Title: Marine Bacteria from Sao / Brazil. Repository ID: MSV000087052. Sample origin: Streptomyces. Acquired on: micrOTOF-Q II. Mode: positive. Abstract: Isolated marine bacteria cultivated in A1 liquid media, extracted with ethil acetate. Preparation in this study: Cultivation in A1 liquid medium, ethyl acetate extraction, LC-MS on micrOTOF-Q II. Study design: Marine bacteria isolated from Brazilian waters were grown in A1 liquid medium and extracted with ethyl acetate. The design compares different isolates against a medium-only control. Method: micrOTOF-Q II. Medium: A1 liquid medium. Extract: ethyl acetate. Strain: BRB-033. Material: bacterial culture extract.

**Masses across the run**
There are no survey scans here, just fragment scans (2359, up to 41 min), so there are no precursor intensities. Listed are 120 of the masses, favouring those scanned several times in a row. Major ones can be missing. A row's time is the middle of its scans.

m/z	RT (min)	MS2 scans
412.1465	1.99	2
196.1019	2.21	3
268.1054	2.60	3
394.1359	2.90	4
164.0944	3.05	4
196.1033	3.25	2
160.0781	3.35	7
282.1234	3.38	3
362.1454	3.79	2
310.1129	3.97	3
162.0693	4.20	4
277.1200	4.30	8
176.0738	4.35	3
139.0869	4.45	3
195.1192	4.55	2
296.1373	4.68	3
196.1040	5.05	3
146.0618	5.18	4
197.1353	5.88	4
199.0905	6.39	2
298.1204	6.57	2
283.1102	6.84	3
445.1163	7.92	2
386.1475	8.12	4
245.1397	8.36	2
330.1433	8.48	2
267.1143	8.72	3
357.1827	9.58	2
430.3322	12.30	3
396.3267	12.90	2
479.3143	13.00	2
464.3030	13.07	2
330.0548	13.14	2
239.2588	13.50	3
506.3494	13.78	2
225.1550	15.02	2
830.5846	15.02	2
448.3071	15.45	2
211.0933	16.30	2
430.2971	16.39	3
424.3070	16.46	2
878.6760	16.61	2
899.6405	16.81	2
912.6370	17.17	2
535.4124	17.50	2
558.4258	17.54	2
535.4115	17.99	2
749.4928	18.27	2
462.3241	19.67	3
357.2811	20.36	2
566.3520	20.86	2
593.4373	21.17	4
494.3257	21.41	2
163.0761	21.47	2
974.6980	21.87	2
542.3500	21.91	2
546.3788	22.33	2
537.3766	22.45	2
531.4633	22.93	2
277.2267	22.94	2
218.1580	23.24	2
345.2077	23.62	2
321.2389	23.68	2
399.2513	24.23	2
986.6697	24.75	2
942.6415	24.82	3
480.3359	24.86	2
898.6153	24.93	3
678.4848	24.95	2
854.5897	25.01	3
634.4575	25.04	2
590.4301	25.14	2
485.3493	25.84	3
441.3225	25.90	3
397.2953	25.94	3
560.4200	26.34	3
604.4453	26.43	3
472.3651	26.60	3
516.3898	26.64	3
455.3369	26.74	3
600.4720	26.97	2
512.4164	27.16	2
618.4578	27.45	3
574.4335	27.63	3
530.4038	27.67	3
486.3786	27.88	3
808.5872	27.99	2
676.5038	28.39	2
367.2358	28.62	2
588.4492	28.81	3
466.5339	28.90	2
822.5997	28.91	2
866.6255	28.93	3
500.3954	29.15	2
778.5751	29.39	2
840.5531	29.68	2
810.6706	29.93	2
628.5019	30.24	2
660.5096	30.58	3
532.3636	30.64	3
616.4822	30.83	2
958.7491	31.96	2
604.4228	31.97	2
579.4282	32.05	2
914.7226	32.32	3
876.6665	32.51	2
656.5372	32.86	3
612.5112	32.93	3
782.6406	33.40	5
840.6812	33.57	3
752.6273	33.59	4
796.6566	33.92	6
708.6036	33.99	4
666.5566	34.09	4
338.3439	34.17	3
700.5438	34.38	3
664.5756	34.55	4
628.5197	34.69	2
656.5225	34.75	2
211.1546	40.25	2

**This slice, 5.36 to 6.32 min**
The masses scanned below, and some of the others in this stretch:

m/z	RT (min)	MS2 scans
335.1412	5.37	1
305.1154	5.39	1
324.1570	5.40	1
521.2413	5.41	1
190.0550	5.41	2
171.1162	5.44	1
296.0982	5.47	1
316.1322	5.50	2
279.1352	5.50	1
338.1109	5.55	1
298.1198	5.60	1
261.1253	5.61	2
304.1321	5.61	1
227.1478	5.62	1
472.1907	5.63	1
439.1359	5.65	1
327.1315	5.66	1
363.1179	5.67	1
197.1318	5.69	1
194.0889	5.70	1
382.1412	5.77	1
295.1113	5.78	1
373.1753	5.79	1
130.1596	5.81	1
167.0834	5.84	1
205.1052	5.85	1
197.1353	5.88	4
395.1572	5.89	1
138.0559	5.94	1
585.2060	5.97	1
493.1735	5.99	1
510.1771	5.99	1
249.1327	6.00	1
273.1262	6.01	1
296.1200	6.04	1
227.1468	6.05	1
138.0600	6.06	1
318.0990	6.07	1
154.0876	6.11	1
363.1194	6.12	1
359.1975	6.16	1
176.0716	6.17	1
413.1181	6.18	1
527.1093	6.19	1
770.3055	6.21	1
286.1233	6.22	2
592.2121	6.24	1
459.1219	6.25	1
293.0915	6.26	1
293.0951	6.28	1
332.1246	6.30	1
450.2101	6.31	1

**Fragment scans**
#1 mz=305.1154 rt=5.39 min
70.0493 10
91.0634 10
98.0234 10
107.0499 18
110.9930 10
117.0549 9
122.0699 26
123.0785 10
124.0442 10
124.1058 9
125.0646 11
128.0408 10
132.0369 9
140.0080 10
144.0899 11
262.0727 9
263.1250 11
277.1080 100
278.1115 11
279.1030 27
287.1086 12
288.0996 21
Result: Unknown.

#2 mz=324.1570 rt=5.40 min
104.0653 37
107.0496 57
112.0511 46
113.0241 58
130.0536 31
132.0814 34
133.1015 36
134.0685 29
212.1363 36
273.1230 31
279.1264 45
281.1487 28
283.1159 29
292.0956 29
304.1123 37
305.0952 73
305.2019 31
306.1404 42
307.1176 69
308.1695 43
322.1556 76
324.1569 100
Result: Losses from the precursor: HNCO to 281.1487. Small ions: 113.0241 C5H5O3+.

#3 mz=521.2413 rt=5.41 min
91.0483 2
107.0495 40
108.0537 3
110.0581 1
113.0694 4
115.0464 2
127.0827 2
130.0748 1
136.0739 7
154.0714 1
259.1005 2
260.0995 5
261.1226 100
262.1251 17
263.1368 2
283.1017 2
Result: Composition C28H33N4O6+; not identified further. (p = 0.99). Likely class: Carboxylic acids and derivatives.
Annotated peaks:
- 107.0495 C7H7O+
- 261.1226 C14H17N2O3+

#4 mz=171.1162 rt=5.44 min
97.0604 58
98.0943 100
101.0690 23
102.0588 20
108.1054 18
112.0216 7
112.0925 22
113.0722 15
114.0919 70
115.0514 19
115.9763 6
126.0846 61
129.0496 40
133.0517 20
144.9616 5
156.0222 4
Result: Losses from the precursor: C4H8 to 115.0514.

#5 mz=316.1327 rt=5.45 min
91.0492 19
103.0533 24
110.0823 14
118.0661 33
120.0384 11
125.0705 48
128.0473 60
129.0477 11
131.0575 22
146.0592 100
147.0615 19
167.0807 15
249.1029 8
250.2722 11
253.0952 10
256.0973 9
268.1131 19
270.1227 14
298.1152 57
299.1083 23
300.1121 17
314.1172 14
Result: Losses from the precursor: CH2O2 to 270.1227. Formula candidates: C16H18N3O4+, score 0.15.

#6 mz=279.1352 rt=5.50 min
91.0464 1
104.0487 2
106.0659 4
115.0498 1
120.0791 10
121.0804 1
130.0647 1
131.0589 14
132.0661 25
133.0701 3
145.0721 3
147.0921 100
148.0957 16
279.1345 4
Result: [M+H]+ of C14H18N2O4, probably alpha-ribazole, Cc1cc2ncn(C3OC(CO)C(O)C3O)c2cc1C. (p = 0.81). Likely class: Nucleoside and nucleotide analogues.
Possible structures for C14H18N2O4 [M+H]+ (probability):
- alpha-ribazole, Cc1cc2ncn(C3OC(CO)C(O)C3O)c2cc1C: 81%
- not listed: 19%
Annotated peaks:
- 106.0659 C7H8N+
- 120.0791 C8H10N+
- 131.0589 C8H7N2+
- 132.0661 C5H10NO3+
- 147.0921 C9H11N2+ (piece *n1cnc2cc(C)c(C)cc21)
- 279.1345 precursor

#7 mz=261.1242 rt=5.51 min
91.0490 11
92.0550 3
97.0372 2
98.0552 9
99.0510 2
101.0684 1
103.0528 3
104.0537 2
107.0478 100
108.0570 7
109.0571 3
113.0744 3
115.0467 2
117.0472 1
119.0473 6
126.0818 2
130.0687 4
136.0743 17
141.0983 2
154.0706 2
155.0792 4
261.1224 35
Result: [M+H]+ of C14H16N2O3. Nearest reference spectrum cyclo(tyrosyl-prolyl), O=C1NC(Cc2ccc(O)cc2)C(=O)N2CCCC12; the fit is partial, so an isomer is as likely.
Annotated peaks:
- 91.0490 C2H7N2O2+
- 107.0478 C7H7O+
- 119.0473 C8H7O+
- 136.0743 C8H10NO+
- 155.0792 C7H11N2O2+
- 261.1224 precursor

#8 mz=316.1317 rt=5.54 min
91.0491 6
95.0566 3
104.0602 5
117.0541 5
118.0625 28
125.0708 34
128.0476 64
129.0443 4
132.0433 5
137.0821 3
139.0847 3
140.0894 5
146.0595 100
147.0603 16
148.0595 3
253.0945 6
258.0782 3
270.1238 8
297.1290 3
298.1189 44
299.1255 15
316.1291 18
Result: Tentative composition C16H18N3O4+. (p = 0.60).
Annotated peaks:
- 91.0491 C2H7N2O2+
- 117.0541 C5H9O3+
- 125.0708 C6H9N2O+
- 128.0476 C9H6N+
- 129.0443 C8H5N2+
- 132.0433 C8H6NO+
- 146.0595 C9H8NO+
- 253.0945 C15H13N2O2+
- 270.1238 C15H16N3O2+
- 298.1189 C16H16N3O3+

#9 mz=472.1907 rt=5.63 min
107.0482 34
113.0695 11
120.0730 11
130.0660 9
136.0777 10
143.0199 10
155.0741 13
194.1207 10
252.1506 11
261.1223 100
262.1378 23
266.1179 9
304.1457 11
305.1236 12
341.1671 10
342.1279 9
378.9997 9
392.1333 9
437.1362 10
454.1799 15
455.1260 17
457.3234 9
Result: C22H24F2N7O3+ fits the precursor's mass; [M+H]+ of C22H23F2N7O3. Structure not assigned.
Annotated peaks:
- 113.0695 C5H9N2O+
- 136.0777 C5H11FNO2+
- 194.1207 C6H14F2N5+
- 305.1236 C19H17N2O2+
- 392.1333 C21H16F2N5O+
- 454.1799 C22H22F2N7O2+

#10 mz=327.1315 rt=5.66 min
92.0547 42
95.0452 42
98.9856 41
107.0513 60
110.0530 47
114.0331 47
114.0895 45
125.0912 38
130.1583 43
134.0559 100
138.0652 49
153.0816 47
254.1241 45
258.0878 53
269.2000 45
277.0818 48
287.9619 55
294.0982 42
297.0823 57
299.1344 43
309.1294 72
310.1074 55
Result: Losses from the precursor: CO to 299.1344. Small ions: 130.1583 C8H20N+.

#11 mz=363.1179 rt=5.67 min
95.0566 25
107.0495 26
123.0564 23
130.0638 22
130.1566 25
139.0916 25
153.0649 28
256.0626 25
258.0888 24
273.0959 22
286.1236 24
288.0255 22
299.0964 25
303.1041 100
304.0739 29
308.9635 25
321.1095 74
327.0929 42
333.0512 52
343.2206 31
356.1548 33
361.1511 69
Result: Losses from the precursor: 2 H2O to 327.0929, CH2O2 + H2O to 299.0964. Small ions: 130.1566 C8H20N+.

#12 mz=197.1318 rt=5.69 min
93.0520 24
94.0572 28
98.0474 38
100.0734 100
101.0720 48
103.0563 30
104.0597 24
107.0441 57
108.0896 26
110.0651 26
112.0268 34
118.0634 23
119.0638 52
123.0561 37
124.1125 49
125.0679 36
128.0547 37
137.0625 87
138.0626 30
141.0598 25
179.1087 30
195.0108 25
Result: Small ions: 101.0720 C4H9N2O+.

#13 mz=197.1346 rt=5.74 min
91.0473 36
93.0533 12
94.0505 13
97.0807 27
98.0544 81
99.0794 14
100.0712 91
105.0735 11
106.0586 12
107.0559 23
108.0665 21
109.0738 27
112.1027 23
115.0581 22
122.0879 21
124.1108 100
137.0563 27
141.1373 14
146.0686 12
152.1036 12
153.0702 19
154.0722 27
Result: Unknown.

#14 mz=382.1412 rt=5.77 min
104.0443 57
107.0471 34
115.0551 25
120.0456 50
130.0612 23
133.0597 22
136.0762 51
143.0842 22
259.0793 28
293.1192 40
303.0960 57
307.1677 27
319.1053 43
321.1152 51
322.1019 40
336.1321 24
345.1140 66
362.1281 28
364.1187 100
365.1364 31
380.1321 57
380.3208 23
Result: Losses from the precursor: CH2O2 to 336.1321.

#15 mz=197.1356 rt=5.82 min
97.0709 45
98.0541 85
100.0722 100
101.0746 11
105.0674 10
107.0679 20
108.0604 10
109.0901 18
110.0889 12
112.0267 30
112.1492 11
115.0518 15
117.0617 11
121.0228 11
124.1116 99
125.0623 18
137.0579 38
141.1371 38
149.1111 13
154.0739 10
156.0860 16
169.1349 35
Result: Small ions: 107.0679 C4H11O3+.

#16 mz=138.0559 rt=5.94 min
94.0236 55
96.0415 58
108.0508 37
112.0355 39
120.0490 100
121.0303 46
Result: Tentative composition C7H8NO2+. Some main peaks are unassigned, so the spectrum may be mixed.

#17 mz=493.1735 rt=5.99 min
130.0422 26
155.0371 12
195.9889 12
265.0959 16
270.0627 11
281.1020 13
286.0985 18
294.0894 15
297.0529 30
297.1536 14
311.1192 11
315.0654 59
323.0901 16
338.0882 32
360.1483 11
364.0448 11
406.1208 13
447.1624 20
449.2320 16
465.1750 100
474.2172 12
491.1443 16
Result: Losses from the precursor: CO to 465.1750, CH2O2 to 447.1624.

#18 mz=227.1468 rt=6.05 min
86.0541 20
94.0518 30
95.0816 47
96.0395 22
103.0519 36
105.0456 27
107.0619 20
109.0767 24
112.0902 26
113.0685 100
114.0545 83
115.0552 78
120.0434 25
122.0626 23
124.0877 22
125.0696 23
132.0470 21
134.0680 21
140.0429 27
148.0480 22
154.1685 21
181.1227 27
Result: Small ions: 140.0429 C5H6N3O2+.

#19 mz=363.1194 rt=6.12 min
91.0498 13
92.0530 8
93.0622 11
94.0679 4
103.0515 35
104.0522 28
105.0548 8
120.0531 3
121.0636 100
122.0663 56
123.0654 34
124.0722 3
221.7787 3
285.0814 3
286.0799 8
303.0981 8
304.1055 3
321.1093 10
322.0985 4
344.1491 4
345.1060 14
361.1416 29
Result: Losses from the precursor: H2O to 345.1060. Formula candidates: C17H19N2O7+, score 0.81. If right, neutral C17H18N2O7, [M+H]+. Under C17H19N2O7+: fragments: 345.1060 C17H17N2O6+, 321.1093 C15H17N2O6+, 303.0981 C15H15N2O5+, 123.0654 C4H11O4+, 121.0636 C8H9O+, 103.0515 C3H7N2O2+, 91.0498 C2H7N2O2+.

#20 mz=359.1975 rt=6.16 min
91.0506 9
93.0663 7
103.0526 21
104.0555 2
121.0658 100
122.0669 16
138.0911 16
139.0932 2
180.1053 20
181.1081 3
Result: Composition C20H27N2O4+; not identified further. (p = 0.98).
Annotated peaks:
- 91.0506 C2H7N2O2+
- 93.0663 C2H9N2O2+
- 103.0526 C8H7+
- 121.0658 C8H9O+
- 138.0911 C8H12NO+

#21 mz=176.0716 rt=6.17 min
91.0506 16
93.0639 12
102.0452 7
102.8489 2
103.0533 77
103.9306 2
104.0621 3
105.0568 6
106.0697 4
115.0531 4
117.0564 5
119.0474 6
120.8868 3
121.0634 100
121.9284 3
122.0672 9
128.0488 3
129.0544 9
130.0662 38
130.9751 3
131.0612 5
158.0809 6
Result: Likely formula C10H9NO2 ([M+H]+, ion C10H10NO2+). (p = 0.98).
Annotated peaks:
- 103.0533 C8H7+
- 115.0531 C9H7+
- 119.0474 C8H7O+
- 121.0634 C8H9O+
- 130.0662 C9H8N+

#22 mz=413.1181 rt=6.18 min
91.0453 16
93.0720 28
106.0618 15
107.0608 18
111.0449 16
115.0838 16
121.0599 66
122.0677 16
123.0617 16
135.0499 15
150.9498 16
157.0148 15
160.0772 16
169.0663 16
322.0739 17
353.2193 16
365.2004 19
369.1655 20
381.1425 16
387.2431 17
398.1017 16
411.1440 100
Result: Small ions: 111.0449 C6H7O2+.

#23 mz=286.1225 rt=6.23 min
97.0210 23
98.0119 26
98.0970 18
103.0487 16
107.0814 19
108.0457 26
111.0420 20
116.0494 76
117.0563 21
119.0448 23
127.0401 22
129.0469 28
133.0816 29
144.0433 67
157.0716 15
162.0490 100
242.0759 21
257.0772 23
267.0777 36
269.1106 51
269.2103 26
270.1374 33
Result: Small ions: 116.0494 C8H6N+, 98.0970 C6H12N+.

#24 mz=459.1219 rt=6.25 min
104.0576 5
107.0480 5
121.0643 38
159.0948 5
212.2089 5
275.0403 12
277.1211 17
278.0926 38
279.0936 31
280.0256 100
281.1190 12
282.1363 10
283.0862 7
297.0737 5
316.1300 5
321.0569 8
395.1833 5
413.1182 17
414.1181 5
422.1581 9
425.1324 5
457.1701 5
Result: Formula candidates: C22H23N2O7S+, score 0.17.

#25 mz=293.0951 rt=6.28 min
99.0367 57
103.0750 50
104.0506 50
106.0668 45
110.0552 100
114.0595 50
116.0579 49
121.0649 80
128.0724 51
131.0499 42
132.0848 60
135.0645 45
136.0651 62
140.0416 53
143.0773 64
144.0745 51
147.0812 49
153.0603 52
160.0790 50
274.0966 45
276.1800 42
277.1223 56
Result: Small ions: 144.0745 C5H10N3O2+.

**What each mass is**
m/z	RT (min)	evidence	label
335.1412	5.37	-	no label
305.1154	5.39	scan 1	no label
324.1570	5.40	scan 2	no label
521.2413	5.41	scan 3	C28H33N4O6+
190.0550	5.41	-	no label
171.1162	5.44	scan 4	no label
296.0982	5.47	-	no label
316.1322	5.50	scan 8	tentatively C16H18N3O4+
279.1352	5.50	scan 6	likely alpha-ribazole, C14H18N2O4 [M+H]+
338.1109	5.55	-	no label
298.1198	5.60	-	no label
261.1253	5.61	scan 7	tentatively cyclo(tyrosyl-prolyl) or an isomer, C14H16N2O3 [M+H]+
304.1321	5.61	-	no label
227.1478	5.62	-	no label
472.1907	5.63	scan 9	probably C22H23F2N7O3 [M+H]+
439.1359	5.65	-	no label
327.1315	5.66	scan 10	no label
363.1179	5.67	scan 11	no label
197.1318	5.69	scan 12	no label
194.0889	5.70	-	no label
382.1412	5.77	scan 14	no label
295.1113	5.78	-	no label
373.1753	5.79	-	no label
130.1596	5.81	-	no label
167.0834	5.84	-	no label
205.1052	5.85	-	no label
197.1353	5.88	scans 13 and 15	no label
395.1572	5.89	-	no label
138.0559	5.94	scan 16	tentatively C7H8NO2+ (the spectrum may be mixed)
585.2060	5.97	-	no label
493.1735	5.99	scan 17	no label
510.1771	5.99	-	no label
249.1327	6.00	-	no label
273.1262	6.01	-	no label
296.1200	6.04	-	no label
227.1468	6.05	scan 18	no label
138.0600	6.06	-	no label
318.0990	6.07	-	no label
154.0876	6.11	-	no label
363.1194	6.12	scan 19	no label
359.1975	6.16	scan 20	C20H27N2O4+
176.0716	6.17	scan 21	probably C10H9NO2 [M+H]+
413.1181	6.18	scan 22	no label
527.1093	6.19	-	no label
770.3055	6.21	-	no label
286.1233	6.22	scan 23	no label
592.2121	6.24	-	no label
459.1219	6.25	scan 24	no label
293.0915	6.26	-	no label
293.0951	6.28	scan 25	no label
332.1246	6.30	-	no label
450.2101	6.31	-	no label